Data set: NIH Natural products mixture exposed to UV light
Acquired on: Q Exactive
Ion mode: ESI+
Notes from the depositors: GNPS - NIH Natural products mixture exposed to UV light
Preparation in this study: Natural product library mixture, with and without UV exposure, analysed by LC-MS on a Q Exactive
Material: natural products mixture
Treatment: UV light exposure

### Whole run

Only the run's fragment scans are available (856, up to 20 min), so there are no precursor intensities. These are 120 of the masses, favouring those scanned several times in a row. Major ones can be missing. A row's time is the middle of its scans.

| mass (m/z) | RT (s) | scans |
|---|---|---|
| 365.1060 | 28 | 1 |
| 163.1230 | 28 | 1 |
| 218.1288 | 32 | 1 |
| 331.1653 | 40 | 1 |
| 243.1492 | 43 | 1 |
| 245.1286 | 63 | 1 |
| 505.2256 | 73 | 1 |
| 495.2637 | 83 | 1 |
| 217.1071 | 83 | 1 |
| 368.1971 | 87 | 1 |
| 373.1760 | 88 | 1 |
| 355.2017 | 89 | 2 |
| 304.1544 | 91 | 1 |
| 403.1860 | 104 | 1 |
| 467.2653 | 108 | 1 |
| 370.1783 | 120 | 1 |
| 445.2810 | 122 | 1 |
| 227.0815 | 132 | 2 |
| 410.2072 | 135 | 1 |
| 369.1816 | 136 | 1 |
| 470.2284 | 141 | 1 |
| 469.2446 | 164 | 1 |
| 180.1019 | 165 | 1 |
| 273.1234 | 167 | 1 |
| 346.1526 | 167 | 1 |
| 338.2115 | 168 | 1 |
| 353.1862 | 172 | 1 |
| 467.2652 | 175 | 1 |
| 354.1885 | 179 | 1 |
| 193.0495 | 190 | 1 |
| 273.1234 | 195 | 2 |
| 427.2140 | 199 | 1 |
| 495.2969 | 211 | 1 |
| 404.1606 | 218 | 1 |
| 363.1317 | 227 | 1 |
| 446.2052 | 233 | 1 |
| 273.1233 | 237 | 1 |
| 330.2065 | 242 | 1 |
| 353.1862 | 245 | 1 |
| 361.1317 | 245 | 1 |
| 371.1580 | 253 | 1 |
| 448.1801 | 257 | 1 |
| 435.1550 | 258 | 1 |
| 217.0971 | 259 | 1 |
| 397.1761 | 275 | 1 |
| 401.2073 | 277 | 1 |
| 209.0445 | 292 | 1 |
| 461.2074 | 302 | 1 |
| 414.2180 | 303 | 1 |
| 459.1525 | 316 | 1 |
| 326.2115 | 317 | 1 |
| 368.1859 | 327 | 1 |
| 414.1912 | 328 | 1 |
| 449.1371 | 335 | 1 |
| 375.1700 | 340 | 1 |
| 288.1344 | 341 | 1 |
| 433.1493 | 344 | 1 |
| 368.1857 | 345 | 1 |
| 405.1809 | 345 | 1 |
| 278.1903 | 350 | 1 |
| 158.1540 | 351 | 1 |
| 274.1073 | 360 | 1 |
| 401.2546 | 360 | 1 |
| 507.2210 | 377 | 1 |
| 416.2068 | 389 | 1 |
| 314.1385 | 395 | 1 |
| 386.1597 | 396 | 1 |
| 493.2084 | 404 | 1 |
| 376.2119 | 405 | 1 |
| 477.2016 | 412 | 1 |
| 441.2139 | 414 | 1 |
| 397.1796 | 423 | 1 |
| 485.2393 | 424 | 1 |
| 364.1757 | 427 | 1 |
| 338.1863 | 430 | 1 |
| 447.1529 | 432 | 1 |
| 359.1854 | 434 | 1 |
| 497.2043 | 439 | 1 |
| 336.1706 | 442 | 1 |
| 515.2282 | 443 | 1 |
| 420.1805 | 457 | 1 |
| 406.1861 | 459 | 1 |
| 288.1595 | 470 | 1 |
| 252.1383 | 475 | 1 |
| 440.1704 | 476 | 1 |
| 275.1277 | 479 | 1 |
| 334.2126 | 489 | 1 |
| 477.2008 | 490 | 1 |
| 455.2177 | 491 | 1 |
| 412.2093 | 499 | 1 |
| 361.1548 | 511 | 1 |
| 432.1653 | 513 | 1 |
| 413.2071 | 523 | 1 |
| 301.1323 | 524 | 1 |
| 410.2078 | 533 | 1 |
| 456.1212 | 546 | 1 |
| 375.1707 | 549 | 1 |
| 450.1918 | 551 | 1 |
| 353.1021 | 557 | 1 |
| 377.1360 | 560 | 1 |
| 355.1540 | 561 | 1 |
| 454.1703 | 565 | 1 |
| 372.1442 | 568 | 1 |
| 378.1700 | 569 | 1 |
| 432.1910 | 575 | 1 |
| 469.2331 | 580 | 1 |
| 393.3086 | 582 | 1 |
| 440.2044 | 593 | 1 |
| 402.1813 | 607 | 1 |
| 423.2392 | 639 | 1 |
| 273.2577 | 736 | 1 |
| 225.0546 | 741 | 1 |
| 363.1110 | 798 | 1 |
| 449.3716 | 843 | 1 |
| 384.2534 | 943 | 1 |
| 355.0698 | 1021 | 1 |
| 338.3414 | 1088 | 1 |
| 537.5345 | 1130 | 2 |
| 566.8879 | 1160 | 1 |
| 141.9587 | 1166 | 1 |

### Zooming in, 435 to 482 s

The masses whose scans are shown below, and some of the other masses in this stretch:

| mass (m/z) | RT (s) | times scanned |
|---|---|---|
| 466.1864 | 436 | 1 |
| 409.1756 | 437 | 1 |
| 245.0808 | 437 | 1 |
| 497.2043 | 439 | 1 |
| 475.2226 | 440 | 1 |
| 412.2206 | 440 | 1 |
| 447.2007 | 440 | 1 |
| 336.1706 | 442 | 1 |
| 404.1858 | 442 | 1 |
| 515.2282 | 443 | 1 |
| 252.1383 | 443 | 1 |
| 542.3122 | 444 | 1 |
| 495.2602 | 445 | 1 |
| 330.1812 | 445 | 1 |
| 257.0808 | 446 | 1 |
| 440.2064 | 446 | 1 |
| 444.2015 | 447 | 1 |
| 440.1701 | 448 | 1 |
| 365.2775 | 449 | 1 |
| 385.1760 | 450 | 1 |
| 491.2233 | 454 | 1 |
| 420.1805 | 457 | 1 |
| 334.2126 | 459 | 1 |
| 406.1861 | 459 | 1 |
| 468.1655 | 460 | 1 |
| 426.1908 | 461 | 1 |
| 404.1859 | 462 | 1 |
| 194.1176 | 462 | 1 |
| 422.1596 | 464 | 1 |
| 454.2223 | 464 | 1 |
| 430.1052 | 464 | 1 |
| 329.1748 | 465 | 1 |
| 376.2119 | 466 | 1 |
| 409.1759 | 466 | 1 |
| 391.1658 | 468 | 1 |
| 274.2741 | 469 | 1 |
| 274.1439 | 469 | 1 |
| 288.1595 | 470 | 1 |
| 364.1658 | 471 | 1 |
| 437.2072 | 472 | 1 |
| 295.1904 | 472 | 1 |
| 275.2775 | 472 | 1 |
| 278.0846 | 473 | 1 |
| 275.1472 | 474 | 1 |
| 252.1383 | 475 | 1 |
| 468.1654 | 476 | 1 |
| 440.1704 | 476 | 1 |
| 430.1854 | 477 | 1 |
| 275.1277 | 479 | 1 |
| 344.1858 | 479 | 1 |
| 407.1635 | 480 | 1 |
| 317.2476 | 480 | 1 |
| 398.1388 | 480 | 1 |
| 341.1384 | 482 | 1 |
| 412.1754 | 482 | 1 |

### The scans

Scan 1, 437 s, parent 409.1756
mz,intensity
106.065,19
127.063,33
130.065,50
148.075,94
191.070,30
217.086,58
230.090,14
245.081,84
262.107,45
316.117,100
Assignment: C23H25N2O5+; most likely C23H24N2O5 as [M+H]+. No structure assigned.
Annotated peaks:
- 106.065 C7H8N+
- 130.065 C9H8N+
- 148.075 C9H10NO+
- 191.070 C11H11O3+
- 217.086 C13H13O3+ loss of C10H12N2O2
- 230.090 C9H14N2O5+•
- 245.081 C14H13O4+ loss of C9H12N2O
- 262.107 C14H16NO4+ loss of C9H9NO
- 316.117 C17H18NO5+ loss of C6H7N

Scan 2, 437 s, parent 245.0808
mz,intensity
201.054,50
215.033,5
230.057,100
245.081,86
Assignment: Composition C14H13O4+; not identified further.
Annotated peaks:
- 201.054 C12H9O3+ loss of C2H4O
- 215.033 C12H7O4+ loss of C2H6
- 230.057 C13H10O4+•
- 245.081 C14H13O4+ precursor

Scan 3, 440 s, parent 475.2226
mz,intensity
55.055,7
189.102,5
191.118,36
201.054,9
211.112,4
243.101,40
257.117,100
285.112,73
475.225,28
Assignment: Tentatively C=C(C)COc1ccc2c(C)c(CCC(=O)N3CC4CC(C3)c3cccc(=O)n3C4)c(=O)oc2c1 (C28H30N2O5, [M+H]+). Likely class: Lupin alkaloids.
Structure candidates for C28H30N2O5 [M+H]+, most likely first:
- C=C(C)COc1ccc2c(C)c(CCC(=O)N3CC4CC(C3)c3cccc(=O)n3C4)c(=O)oc2c1 (63%)
- none of these (37%)
Annotated peaks:
- 55.055 C4H7+
- 189.102 C11H13N2O+
- 191.118 C11H15N2O+
- 201.054 C12H9O3+
- 211.112 C15H15O+
- 243.101 C15H15O3+
- 257.117 C16H17O3+
- 285.112 C17H17O4+ loss of C11H14N2O
- 475.225 C28H31N2O5+ precursor

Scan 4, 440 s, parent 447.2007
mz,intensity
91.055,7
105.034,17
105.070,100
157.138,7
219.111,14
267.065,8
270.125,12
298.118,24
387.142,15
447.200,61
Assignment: By mass alone: 105.070 C8H9+, 91.055 C7H7+.

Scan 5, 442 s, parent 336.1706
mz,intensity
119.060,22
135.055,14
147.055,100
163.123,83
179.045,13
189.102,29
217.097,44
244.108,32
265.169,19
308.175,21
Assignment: Composition C20H22N3O2+; not identified further.
Annotated peaks:
- 119.060 C7H7N2+
- 135.055 C7H7N2O+
- 147.055 C8H7N2O+ loss of C12H15NO
- 163.123 C10H15N2+ loss of C10H7NO2
- 189.102 C11H13N2O+ loss of C9H9NO
- 217.097 C12H13N2O2+ loss of C8H9N
- 244.108 C13H14N3O2+ loss of C7H8
- 265.169 C18H21N2+ loss of C2HNO2
- 308.175 C19H22N3O+ loss of CO

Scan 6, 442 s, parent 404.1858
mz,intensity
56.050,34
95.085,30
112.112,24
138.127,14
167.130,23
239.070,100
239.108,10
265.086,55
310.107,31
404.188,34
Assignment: By mass alone: 138.127 C9H16N+, 112.112 C7H14N+, 95.085 C7H11+.

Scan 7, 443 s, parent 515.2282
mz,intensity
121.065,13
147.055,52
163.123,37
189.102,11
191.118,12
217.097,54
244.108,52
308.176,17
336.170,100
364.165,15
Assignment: [M+H]+ of C29H30N4O5; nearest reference CC(C)C1C(=O)Nc2ccccc2N1C(=O)NC(Cc1ccccc1)C(=O)NC(C(=O)O)c1ccccc1, or a close isomer. (Organic acids and derivatives / Carboxylic acids and derivatives).
Annotated peaks:
- 147.055 C8H7N2O+
- 163.123 C10H15N2+
- 189.102 C11H13N2O+
- 191.118 C11H15N2O+
- 217.097 C12H13N2O2+
- 244.108 C13H14N3O2+
- 308.176 C19H22N3O+
- 336.170 C20H22N3O2+ loss of C9H9NO3

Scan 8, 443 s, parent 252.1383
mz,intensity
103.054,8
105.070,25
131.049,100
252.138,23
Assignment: Composition C17H18NO+; not identified further. Likely class: Cinnamic acids and derivatives.
Annotated peaks:
- 103.054 C8H7+ loss of C9H11NO
- 105.070 C8H9+ loss of C9H9NO
- 131.049 C9H7O+ loss of C8H11N
- 252.138 C17H18NO+ precursor

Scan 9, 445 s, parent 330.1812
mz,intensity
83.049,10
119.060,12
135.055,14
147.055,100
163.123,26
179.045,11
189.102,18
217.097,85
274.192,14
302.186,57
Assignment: Ion formula probably C18H24N3O3+.
Structure candidates for C18H25N3O4 [M+H-H2O]+, most likely first:
- CCC(C)C(NC(=O)N1c2ccccc2NC(=O)C1C(C)C)C(=O)O (18%)
- CC(C)CC(NC(=O)N1c2ccccc2NC(=O)C1C(C)C)C(=O)O (5%)
- none of these (77%)
Annotated peaks:
- 83.049 C5H7O+
- 119.060 C7H7N2+
- 135.055 C7H7N2O+ loss of C11H17NO2
- 147.055 C8H7N2O+ loss of C10H17NO2
- 163.123 C10H15N2+ loss of C8H9NO3
- 179.045 C8H7N2O3+ loss of C10H17N
- 189.102 C11H13N2O+ loss of C7H11NO2
- 217.097 C12H13N2O2+ loss of C6H11NO
- 274.192 C16H24N3O+ loss of C2O2
- 302.186 C17H24N3O2+ loss of CO

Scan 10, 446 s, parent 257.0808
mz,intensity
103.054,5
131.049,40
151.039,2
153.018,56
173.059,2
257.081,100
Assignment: C15H12O4, seen as [M+H]+. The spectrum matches Pinocembrin, O=C1CC(c2ccccc2)Oc2cc(O)cc(O)c21 (MSI level 2). Belongs to Flavonoids.
Annotated peaks:
- 103.054 C8H7+ loss of C7H6O4
- 131.049 C9H7O+ loss of C6H6O3
- 151.039 C8H7O3+ loss of C7H6O
- 153.018 C7H5O4+ loss of C8H8
- 173.059 C11H9O2+ loss of C4H4O2
- 257.081 C15H13O4+ precursor

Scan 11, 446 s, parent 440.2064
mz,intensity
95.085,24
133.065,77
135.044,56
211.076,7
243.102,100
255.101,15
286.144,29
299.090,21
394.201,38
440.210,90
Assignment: Precursor loses CH2O2 to 394.201. By mass alone: 95.085 C7H11+.

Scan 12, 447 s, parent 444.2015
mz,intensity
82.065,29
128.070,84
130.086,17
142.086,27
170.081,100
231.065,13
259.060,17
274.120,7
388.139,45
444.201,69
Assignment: C24H29NO7, [M+H]+: Cc1c(C)c2c(OCC(=O)N3CCC(C(=O)O)CC3)cc3c(c2oc1=O)CCC(C)(C)O3 or an isomer (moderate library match). Compound class: Phenylpropanoids and polyketides > Coumarins and derivatives.
Annotated peaks:
- 128.070 C6H10NO2+
- 130.086 C6H12NO2+
- 142.086 C7H12NO2+
- 170.081 C8H12NO3+
- 231.065 C13H11O4+
- 259.060 C14H11O5+ loss of C10H19NO2
- 388.139 C20H22NO7+ loss of C4H8
- 444.201 C24H30NO7+ precursor

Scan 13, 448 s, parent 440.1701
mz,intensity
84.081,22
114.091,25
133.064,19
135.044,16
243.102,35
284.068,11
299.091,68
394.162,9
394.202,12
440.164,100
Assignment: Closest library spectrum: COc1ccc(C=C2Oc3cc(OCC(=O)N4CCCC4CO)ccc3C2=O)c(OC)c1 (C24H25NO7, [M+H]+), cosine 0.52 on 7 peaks; too weak to name it. Candidate ion formulas, none certain: C24H26NO7+, score 0.89; C16H30N3O9S+, score 0.10. If right, neutral C24H25NO7, [M+H]+. Assuming C24H26NO7+: assigned ions: 299.091 C17H15O5+, 243.102 C15H15O3+, 135.044 C8H7O2+, 133.064 C9H9O+, 114.091 C6H12NO+, 84.081 C5H10N+.

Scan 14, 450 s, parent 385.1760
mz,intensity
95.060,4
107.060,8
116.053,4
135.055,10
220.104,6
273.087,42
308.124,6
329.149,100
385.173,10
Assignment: Ion formula probably C21H25N2O5+.
Annotated peaks:
- 95.060 C5H7N2+
- 107.060 C6H7N2+
- 135.055 C7H7N2O+
- 273.087 C14H13N2O4+ loss of C7H12O
- 329.149 C18H21N2O4+ loss of C3H4O
- 385.173 C21H25N2O5+ precursor

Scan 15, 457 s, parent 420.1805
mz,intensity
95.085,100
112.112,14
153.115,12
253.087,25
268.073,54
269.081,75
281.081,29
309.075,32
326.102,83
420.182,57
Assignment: Composition C25H26NO5+; not identified further.
Annotated peaks:
- 95.085 C7H11+
- 112.112 C7H14N+
- 268.073 C16H12O4+•
- 269.081 C16H13O4+ loss of C9H13NO
- 281.081 C17H13O4+ loss of C8H13NO
- 309.075 C18H13O5+ loss of C7H13N
- 326.102 C18H16NO5+ loss of C7H10
- 420.182 C25H26NO5+ precursor

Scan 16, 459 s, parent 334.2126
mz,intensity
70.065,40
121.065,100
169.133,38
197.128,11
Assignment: C18H28N3O3+; most likely C18H27N3O3 as [M+H]+. No structure assigned. Likely class: Carboxylic acids and derivatives.
Structure candidates for C18H27N3O3 [M+H]+, most likely first:
- COc1ccccc1CNC(=O)C(NC(=O)C1CCCN1)C(C)C (in silico) (15%)
- none of these (85%)
Annotated peaks:
- 70.065 C4H8N+
- 121.065 C8H9O+
- 169.133 C9H17N2O+ loss of C9H11NO2
- 197.128 C10H17N2O2+ loss of C8H11NO

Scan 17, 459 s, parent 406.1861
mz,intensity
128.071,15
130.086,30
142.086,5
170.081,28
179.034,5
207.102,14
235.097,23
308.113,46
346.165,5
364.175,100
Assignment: Composition C21H28NO7+; not identified further. Likely class: Benzopyrans.
Annotated peaks:
- 128.071 C6H10NO2+
- 130.086 C6H12NO2+
- 142.086 C7H12NO2+
- 170.081 C8H12NO3+
- 179.034 C9H7O4+
- 207.102 C12H15O3+ loss of C9H13NO4
- 235.097 C13H15O4+ loss of C8H13NO3
- 308.113 C15H18NO6+ loss of C6H10O
- 346.165 C19H24NO5+ loss of C2H4O2
- 364.175 C19H26NO6+ loss of C2H2O

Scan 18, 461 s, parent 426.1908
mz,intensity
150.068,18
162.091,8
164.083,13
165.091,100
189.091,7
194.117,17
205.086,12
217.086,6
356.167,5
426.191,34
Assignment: C24H28NO6+; most likely C24H27NO6 as [M+H]+. No structure assigned. Likely class: Coumarins and derivatives.
Annotated peaks:
- 150.068 C9H10O2+•
- 162.091 C10H12NO+
- 164.083 C10H12O2+•
- 165.091 C10H13O2+
- 189.091 C12H13O2+
- 194.117 C11H16NO2+
- 205.086 C12H13O3+
- 217.086 C13H13O3+
- 426.191 C24H28NO6+ precursor

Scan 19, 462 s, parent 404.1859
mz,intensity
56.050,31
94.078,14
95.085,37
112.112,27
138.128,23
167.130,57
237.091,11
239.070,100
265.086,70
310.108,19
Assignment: The ion is best explained as C25H26NO4+.
Annotated peaks:
- 56.050 C3H6N+
- 95.085 C7H11+
- 112.112 C7H14N+
- 138.128 C9H16N+
- 237.091 C16H13O2+ loss of C9H13NO2
- 239.070 C15H11O3+ loss of C10H15NO
- 265.086 C17H13O3+ loss of C8H13NO
- 310.108 C18H16NO4+ loss of C7H10

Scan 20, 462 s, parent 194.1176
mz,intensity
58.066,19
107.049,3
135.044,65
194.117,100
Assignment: Composition C11H16NO2+; not identified further. May be an in-source fragment.
Annotated peaks:
- 58.066 C3H8N+ loss of C8H8O2
- 107.049 C7H7O+ loss of C4H9NO
- 135.044 C8H7O2+ loss of C3H9N
- 194.117 C11H16NO2+ precursor

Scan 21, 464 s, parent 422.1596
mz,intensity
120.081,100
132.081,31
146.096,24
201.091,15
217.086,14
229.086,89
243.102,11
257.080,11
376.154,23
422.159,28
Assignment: CC(Oc1ccc2c3c(c(=O)oc2c1)CCC3)C(=O)NC(Cc1ccccc1)C(=O)O or a close isomer (C24H23NO6, [M+H]+). Likely class: Carboxylic acids and derivatives.
Structure candidates for C24H23NO6 [M+H]+, most likely first:
- CC(Oc1ccc2c3c(c(=O)oc2c1)CCC3)C(=O)NC(Cc1ccccc1)C(=O)O (31%)
- none of these (69%)
Annotated peaks:
- 120.081 C8H10N+
- 132.081 C9H10N+
- 146.096 C10H12N+
- 201.091 C13H13O2+
- 217.086 C13H13O3+
- 229.086 C14H13O3+ loss of C10H11NO3
- 243.102 C15H15O3+ loss of C9H9NO3
- 257.080 C15H13O4+ loss of C9H11NO2
- 376.154 C23H22NO4+ loss of CH2O2
- 422.159 C24H24NO6+ precursor

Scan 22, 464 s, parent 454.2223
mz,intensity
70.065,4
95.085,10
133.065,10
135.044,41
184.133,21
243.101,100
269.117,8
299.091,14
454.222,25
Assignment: Ion formula probably C26H32NO6+.
Annotated peaks:
- 70.065 C4H8N+
- 95.085 C7H11+
- 133.065 C9H9O+
- 135.044 C8H7O2+
- 184.133 C10H18NO2+
- 243.101 C15H15O3+
- 269.117 C17H17O3+ loss of C9H15NO3
- 299.091 C17H15O5+ loss of C9H17NO
- 454.222 C26H32NO6+ precursor

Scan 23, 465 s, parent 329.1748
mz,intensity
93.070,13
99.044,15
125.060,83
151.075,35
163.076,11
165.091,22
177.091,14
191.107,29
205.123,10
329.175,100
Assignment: Composition C20H25O4+; not identified further.
Annotated peaks:
- 93.070 C7H9+
- 99.044 C5H7O2+
- 125.060 C7H9O2+
- 151.075 C9H11O2+ loss of C11H14O2
- 163.076 C10H11O2+ loss of C10H14O2
- 165.091 C10H13O2+ loss of C10H12O2
- 177.091 C11H13O2+ loss of C9H12O2
- 191.107 C12H15O2+ loss of C8H10O2
- 205.123 C13H17O2+ loss of C7H8O2
- 329.175 C20H25O4+ precursor

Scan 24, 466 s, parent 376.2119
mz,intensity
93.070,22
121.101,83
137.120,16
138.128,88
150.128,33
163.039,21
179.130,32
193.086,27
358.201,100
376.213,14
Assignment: C21H30NO5+; most likely C21H29NO5 as [M+H]+. No structure assigned.
Structure candidates for C21H29NO5 [M+H]+, most likely first:
- COc1cc(C(C)=O)ccc1OC(C)C(=O)N1CCC2(O)CCCCC2C1 (in silico) (13%)
- none of these (87%)
Annotated peaks:
- 93.070 C7H9+
- 121.101 C9H13+
- 138.128 C9H16N+
- 150.128 C10H16N+
- 163.039 C9H7O3+
- 179.130 C11H17NO+•
- 193.086 C11H13O3+ loss of C10H17NO2
- 358.201 C21H28NO4+ loss of H2O
- 376.213 C21H30NO5+ precursor

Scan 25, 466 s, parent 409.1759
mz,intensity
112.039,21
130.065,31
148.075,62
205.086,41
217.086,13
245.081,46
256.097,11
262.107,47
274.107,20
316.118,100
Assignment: C23H25N2O5+; most likely C23H24N2O5 as [M+H]+. No structure assigned.
Annotated peaks:
- 112.039 C5H6NO2+
- 130.065 C9H8N+
- 148.075 C9H10NO+
- 205.086 C12H13O3+
- 217.086 C13H13O3+ loss of C10H12N2O2
- 245.081 C14H13O4+ loss of C9H12N2O
- 256.097 C15H14NO3+ loss of C8H11NO2
- 262.107 C14H16NO4+ loss of C9H9NO
- 274.107 C15H16NO4+ loss of C8H9NO
- 316.118 C17H18NO5+ loss of C6H7N

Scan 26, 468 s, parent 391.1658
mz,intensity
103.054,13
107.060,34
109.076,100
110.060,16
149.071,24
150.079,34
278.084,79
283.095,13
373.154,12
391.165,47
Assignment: Ion formula probably C23H23N2O4+. This ion alone may not settle the call.
Annotated peaks:
- 103.054 C8H7+
- 107.060 C6H7N2+
- 109.076 C6H9N2+
- 110.060 C6H8NO+
- 149.071 C8H9N2O+
- 150.079 C8H10N2O+•
- 373.154 C23H21N2O3+ loss of H2O
- 391.165 C23H23N2O4+ precursor

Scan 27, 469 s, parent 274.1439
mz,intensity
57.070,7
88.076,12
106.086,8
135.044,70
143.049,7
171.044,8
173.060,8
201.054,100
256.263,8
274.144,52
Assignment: Putatively Piperlonguminine (C16H19NO3, [M+H]+): CC(C)CNC(=O)C=CC=Cc1ccc2c(c1)OCO2. (Organoheterocyclic compounds > Benzodioxoles).
Annotated peaks:
- 57.070 C4H9+ (piece *CC(C)C)
- 135.044 C8H7O2+ loss of C8H13NO
- 143.049 C10H7O+ loss of C6H13NO2
- 171.044 C11H7O2+ loss of C5H13NO
- 173.060 C11H9O2+ (piece *C=CC=Cc1ccc2c(c1)OCO2)
- 201.054 C12H9O3+ (piece *C(=O)C=CC=Cc1ccc2c(c1)OCO2)
- 274.144 C16H20NO3+ precursor

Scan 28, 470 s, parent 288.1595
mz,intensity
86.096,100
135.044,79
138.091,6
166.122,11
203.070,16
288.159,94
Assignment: [M+H]+ of Piperanine (C17H21NO3); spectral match. O=C(C=CCCc1ccc2c(c1)OCO2)N1CCCCC1. Class: Organoheterocyclic compounds > Benzodioxoles.
Annotated peaks:
- 86.096 C5H12N+ (piece *N1CCCCC1)
- 135.044 C8H7O2+ methylenedioxybenzyl or methoxybenzoyl
- 203.070 C12H11O3+ (piece *C(=O)C=CCCc1ccc2c(c1)OCO2)
- 288.159 C17H22NO3+ precursor

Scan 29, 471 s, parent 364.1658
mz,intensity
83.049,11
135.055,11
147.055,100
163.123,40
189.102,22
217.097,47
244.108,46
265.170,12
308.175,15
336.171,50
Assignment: Level 4: C21H21N3O3 | [M+H]+.
Annotated peaks:
- 83.049 C5H7O+
- 135.055 C7H7N2O+
- 147.055 C8H7N2O+
- 163.123 C10H15N2+
- 189.102 C11H13N2O+ loss of C10H9NO2
- 217.097 C12H13N2O2+ loss of C9H9NO
- 244.108 C13H14N3O2+ loss of C8H8O
- 265.170 C18H21N2+ loss of C3HNO3
- 308.175 C19H22N3O+ loss of C2O2
- 336.171 C20H22N3O2+ loss of CO

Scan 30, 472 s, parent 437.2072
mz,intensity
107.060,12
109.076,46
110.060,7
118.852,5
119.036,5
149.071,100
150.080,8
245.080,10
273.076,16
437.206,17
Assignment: C25H28N2O5, [M+H]+: CCCc1cc(=O)oc2c3c(cc(OCC(=O)NCc4ccccn4)c12)OC(C)(C)CC3 or an isomer (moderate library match). Belongs to Phenylpropanoids and polyketides > Coumarins and derivatives.
Annotated peaks:
- 107.060 C6H7N2+
- 109.076 C6H9N2+
- 149.071 C8H9N2O+
- 273.076 C15H13O5+ loss of C10H16N2
- 437.206 C25H29N2O5+ precursor

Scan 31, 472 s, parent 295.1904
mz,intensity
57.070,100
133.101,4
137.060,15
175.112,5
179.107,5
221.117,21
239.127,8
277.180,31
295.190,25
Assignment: [M+H]+ of C17H26O4; a weak lead is CC(C)(C)C1=CC(O)(CCC(=O)O)C=C(C(C)(C)C)C1=O or something close to it.
Structure candidates for C17H26O4 [M+H]+, most likely first:
- CC(C)(C)C1=CC(O)(CCC(=O)O)C=C(C(C)(C)C)C1=O (25%)
- none of these (75%)
Annotated peaks:
- 57.070 C4H9+
- 133.101 C10H13+ loss of C7H14O4
- 137.060 C8H9O2+ loss of C9H18O2
- 175.112 C12H15O+ loss of C5H12O3
- 179.107 C11H15O2+ loss of C6H12O2
- 221.117 C13H17O3+ loss of C4H10O
- 239.127 C13H19O4+ loss of C4H8
- 277.180 C17H25O3+ loss of H2O
- 295.190 C17H27O4+ precursor

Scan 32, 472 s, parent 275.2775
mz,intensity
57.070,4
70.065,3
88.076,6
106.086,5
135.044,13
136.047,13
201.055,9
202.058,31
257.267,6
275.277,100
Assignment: Composition C16H36NO2+; not identified further. What was isolated is the M+1 isotope of that ion.

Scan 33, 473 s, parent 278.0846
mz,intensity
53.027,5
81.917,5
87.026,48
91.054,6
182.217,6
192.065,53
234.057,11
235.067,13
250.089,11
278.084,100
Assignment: C14H16NO3S+; most likely C14H15NO3S as [M+H]+. No structure assigned.
Structure candidates for C14H15NO3S [M+H]+, most likely first:
- COc1ccc2c(c1OC)C(=O)N1C(C)=C(C)SC21 (in silico) (21%)
- none of these (79%)
Annotated peaks:
- 87.026 C4H7S+ loss of C10H9NO3
- 91.054 C7H7+ loss of C7H9NO3S
- 192.065 C10H10NO3+ loss of C4H6S
- 235.067 C12H13NO2S+•
- 250.089 C13H16NO2S+ loss of CO
- 278.084 C14H16NO3S+ precursor

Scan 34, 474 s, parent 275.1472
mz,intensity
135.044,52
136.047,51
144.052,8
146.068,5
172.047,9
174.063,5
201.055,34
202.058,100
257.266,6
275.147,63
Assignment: Composition C16H20NO3+; not identified further. What was isolated is the M+1 isotope of that ion.

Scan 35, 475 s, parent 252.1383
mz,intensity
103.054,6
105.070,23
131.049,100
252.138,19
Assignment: Composition C17H18NO+; not identified further. Likely class: Cinnamic acids and derivatives.
Annotated peaks:
- 103.054 C8H7+ loss of C9H11NO
- 105.070 C8H9+ loss of C9H9NO
- 131.049 C9H7O+ loss of C8H11N
- 252.138 C17H18NO+ precursor

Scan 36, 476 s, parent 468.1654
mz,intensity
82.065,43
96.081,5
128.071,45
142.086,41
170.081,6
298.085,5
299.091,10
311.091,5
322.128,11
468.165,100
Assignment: [M+H]+ of C25H25NO8; a weak lead is COc1cccc(C=C2Oc3cc(OCC(=O)N4CCC(C(=O)O)CC4)ccc3C2=O)c1OC or something close to it. Likely class: Aurone flavonoids.
Structure candidates for C25H25NO8 [M+H]+, most likely first:
- COc1cccc(C=C2Oc3cc(OCC(=O)N4CCC(C(=O)O)CC4)ccc3C2=O)c1OC (19%)
- COc1ccc(C=C2Oc3cc(OCC(=O)N4CCC(C(=O)O)CC4)ccc3C2=O)c(OC)c1 (7%)
- COc1ccc(OC)c(C=C2Oc3cc(OCC(=O)N4CCC(C(=O)O)CC4)ccc3C2=O)c1 (7%)
- none of these (67%)
Annotated peaks:
- 82.065 C5H8N+
- 96.081 C6H10N+
- 128.071 C6H10NO2+
- 142.086 C7H12NO2+
- 170.081 C8H12NO3+
- 299.091 C17H15O5+ loss of C8H11NO3
- 311.091 C18H15O5+ loss of C7H11NO3
- 322.128 C16H20NO6+ loss of C9H6O2
- 468.165 C25H26NO8+ precursor

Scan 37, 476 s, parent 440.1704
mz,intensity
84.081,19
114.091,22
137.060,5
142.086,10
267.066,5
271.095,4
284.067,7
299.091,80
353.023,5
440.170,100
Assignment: Likely COc1ccc(C=C2Oc3cc(OCC(=O)N4CCCC4CO)ccc3C2=O)c(OC)c1 or a close isomer (C24H25NO7, [M+H]+).
Annotated peaks:
- 84.081 C5H10N+
- 114.091 C6H12NO+
- 137.060 C8H9O2+
- 142.086 C7H12NO2+
- 271.095 C16H15O4+ loss of C8H11NO3
- 299.091 C17H15O5+ loss of C7H11NO2
- 440.170 C24H26NO7+ precursor

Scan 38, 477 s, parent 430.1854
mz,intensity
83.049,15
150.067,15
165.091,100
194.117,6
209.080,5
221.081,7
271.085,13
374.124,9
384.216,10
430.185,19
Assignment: Level 3: C23H27NO7 | [M+H]+ | COc1ccc(CCNC(=O)COc2cc(O)c3c(c2)OC(C)(C)CC3=O)cc1OC or isomer. (Organoheterocyclic compounds > Benzopyrans).
Annotated peaks:
- 150.067 C9H10O2+•
- 165.091 C10H13O2+
- 194.117 C11H16NO2+
- 209.080 C11H13O4+
- 221.081 C12H13O4+
- 374.124 C19H20NO7+ loss of C4H8
- 430.185 C23H28NO7+ precursor

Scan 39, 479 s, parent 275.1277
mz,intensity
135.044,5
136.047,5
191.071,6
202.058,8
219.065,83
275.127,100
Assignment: C16H19O4+; most likely C16H18O4 as [M+H]+. No structure assigned. Likely class: Coumarins and derivatives.
Structure candidates for C16H18O4 [M+H]+, most likely first:
- Rutacultin, C=CC(C)(C)c1cc2cc(OC)c(OC)cc2oc1=O (11%)
- COc1cc2c(c3oc(=O)cc(C)c13)CCC(C)(C)O2 (3%)
- none of these (86%)
Annotated peaks:
- 135.044 C8H7O2+ loss of C8H12O2
- 191.071 C11H11O3+ loss of C5H8O
- 219.065 C12H11O4+ loss of C4H8
- 275.127 C16H19O4+ precursor

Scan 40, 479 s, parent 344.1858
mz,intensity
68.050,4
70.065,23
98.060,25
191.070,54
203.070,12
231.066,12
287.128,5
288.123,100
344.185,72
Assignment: Composition C20H26NO4+; not identified further. Likely class: Coumarins and derivatives.
Annotated peaks:
- 68.050 C4H6N+
- 70.065 C4H8N+
- 98.060 C5H8NO+
- 191.070 C11H11O3+ loss of C9H15NO
- 203.070 C12H11O3+ loss of C8H15NO
- 231.066 C13H11O4+ loss of C7H15N
- 287.128 C17H19O4+ loss of C3H7N
- 288.123 C16H18NO4+ loss of C4H8
- 344.185 C20H26NO4+ precursor

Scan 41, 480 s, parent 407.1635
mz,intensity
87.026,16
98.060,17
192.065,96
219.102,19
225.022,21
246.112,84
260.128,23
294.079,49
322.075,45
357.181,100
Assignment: C20H27N2O5S+; most likely C20H26N2O5S as [M+H]+. No structure assigned. Likely class: Isoindoles and derivatives.
Structure candidates for C20H26N2O5S [M+H]+, most likely first:
- COc1ccc2c(c1OC)C(=O)N1C2S(=O)C(C)(C)C1C(=O)NC1CCCC1 (in silico) (13%)
- none of these (87%)
Annotated peaks:
- 87.026 C4H7S+
- 98.060 C5H8NO+
- 192.065 C10H10NO3+
- 219.102 C13H15O3+ loss of C7H12N2O2S
- 225.022 C10H9O4S+ loss of C10H18N2O
- 246.112 C14H16NO3+ loss of C6H11NO2S
- 260.128 C15H18NO3+ loss of C5H9NO2S
- 294.079 C14H16NO4S+ loss of C6H11NO
- 322.075 C15H16NO5S+ loss of C5H11N
- 357.181 C20H25N2O4+ loss of H2OS

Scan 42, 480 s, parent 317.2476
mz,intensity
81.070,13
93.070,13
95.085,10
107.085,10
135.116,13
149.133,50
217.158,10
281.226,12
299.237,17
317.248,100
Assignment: Composition C21H33O2+; not identified further. Likely class: Steroids and steroid derivatives.
Annotated peaks:
- 81.070 C6H9+
- 93.070 C7H9+
- 95.085 C7H11+
- 107.085 C8H11+
- 135.116 C10H15+ loss of C11H18O2
- 149.133 C11H17+ loss of C10H16O2
- 217.158 C15H21O+ loss of C6H12O
- 281.226 C21H29+ loss of 2 H2O
- 299.237 C21H31O+ loss of H2O
- 317.248 C21H33O2+ precursor

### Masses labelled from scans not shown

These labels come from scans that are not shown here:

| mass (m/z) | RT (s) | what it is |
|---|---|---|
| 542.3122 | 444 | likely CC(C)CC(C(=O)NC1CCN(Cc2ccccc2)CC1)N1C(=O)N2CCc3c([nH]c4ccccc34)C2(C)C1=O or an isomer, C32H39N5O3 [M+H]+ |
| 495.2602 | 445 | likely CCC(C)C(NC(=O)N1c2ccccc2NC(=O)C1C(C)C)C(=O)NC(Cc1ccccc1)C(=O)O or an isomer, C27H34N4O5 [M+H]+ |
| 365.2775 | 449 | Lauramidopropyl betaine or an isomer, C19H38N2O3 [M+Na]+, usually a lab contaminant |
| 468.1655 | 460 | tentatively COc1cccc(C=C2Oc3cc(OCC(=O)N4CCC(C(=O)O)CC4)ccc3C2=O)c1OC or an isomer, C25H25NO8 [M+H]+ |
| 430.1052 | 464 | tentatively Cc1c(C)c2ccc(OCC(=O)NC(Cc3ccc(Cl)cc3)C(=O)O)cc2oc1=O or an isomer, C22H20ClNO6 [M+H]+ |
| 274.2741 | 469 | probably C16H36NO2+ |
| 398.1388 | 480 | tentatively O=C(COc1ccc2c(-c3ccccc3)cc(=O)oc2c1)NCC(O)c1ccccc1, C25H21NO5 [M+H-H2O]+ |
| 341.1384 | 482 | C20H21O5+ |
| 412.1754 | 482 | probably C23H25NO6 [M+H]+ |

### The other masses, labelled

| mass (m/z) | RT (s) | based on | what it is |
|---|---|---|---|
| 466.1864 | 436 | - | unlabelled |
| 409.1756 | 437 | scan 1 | probably C23H24N2O5 [M+H]+ |
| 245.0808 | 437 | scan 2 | C14H13O4+ |
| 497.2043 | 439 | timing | probably [M+Na]+ of the molecule that gives 475.2226 (C28H30N2O5) |
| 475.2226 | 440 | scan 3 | tentatively C=C(C)COc1ccc2c(C)c(CCC(=O)N3CC4CC(C3)c3cccc(=O)n3C4)c(=O)oc2c1, C28H30N2O5 [M+H]+ |
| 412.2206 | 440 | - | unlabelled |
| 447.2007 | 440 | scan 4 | unlabelled |
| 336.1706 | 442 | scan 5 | C20H22N3O2+ |
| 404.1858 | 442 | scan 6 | unlabelled |
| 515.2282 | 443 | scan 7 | tentatively CC(C)C1C(=O)Nc2ccccc2N1C(=O)NC(Cc1ccccc1)C(=O)NC(C(=O)O)c1ccccc1 or an isomer, C29H30N4O5 [M+H]+ |
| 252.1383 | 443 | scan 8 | C17H18NO+ |
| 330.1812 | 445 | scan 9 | tentatively C18H24N3O3+ |
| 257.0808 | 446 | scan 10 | putatively Pinocembrin, C15H12O4 [M+H]+ |
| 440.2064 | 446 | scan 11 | unlabelled |
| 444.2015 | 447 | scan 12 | tentatively Cc1c(C)c2c(OCC(=O)N3CCC(C(=O)O)CC3)cc3c(c2oc1=O)CCC(C)(C)O3 or an isomer, C24H29NO7 [M+H]+ |
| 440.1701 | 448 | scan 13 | unlabelled |
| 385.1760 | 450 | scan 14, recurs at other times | tentatively C21H25N2O5+ (perhaps background, or a peak's tail) |
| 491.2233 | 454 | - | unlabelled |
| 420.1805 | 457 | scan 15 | C25H26NO5+ |
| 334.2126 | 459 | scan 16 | probably C18H27N3O3 [M+H]+ |
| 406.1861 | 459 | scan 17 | C21H28NO7+ |
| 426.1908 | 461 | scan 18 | probably C24H27NO6 [M+H]+ |
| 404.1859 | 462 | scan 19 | C25H26NO4+ |
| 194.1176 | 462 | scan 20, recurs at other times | C11H16NO2+ (perhaps background, or a peak's tail) |
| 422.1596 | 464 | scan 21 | CC(Oc1ccc2c3c(c(=O)oc2c1)CCC3)C(=O)NC(Cc1ccccc1)C(=O)O or an isomer, C24H23NO6 [M+H]+ |
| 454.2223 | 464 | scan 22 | tentatively C26H32NO6+ |
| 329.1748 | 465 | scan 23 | C20H25O4+ |
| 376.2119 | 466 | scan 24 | probably C21H29NO5 [M+H]+ |
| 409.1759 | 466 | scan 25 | probably C23H24N2O5 [M+H]+ |
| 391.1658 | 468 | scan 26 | tentatively C23H23N2O4+ |
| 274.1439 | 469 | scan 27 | putatively Piperlonguminine, C16H19NO3 [M+H]+ |
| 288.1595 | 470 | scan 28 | putatively Piperanine, C17H21NO3 [M+H]+ |
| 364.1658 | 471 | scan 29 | probably C21H21N3O3 [M+H]+ |
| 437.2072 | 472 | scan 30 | tentatively CCCc1cc(=O)oc2c3c(cc(OCC(=O)NCc4ccccn4)c12)OC(C)(C)CC3 or an isomer, C25H28N2O5 [M+H]+ |
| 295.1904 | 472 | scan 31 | tentatively CC(C)(C)C1=CC(O)(CCC(=O)O)C=C(C(C)(C)C)C1=O or an isomer, C17H26O4 [M+H]+, usually a lab contaminant |
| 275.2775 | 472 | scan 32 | perhaps an isotope peak of C16H36NO2+ |
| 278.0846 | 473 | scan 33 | probably C14H15NO3S [M+H]+ |
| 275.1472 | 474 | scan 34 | perhaps an isotope peak of C16H20NO3+ |
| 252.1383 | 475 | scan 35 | C17H18NO+ |
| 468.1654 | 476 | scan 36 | tentatively COc1cccc(C=C2Oc3cc(OCC(=O)N4CCC(C(=O)O)CC4)ccc3C2=O)c1OC or an isomer, C25H25NO8 [M+H]+ |
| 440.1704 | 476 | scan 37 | likely COc1ccc(C=C2Oc3cc(OCC(=O)N4CCCC4CO)ccc3C2=O)c(OC)c1 or an isomer, C24H25NO7 [M+H]+ |
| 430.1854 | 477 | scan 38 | tentatively COc1ccc(CCNC(=O)COc2cc(O)c3c(c2)OC(C)(C)CC3=O)cc1OC or an isomer, C23H27NO7 [M+H]+ |
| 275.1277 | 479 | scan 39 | probably C16H18O4 [M+H]+ |
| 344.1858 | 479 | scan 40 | C20H26NO4+ |
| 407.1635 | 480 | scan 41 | probably C20H26N2O5S [M+H]+ |
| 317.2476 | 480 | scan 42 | C21H33O2+ |

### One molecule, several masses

- At 440 s, 2 masses probably come from one molecule, tentatively C=C(C)COc1ccc2c(C)c(CCC(=O)N3CC4CC(C3)c3cccc(=O)n3C4)c(=O)oc2c1 (C28H30N2O5): 475.2226 [M+H]+ and 497.2043 [M+Na]+.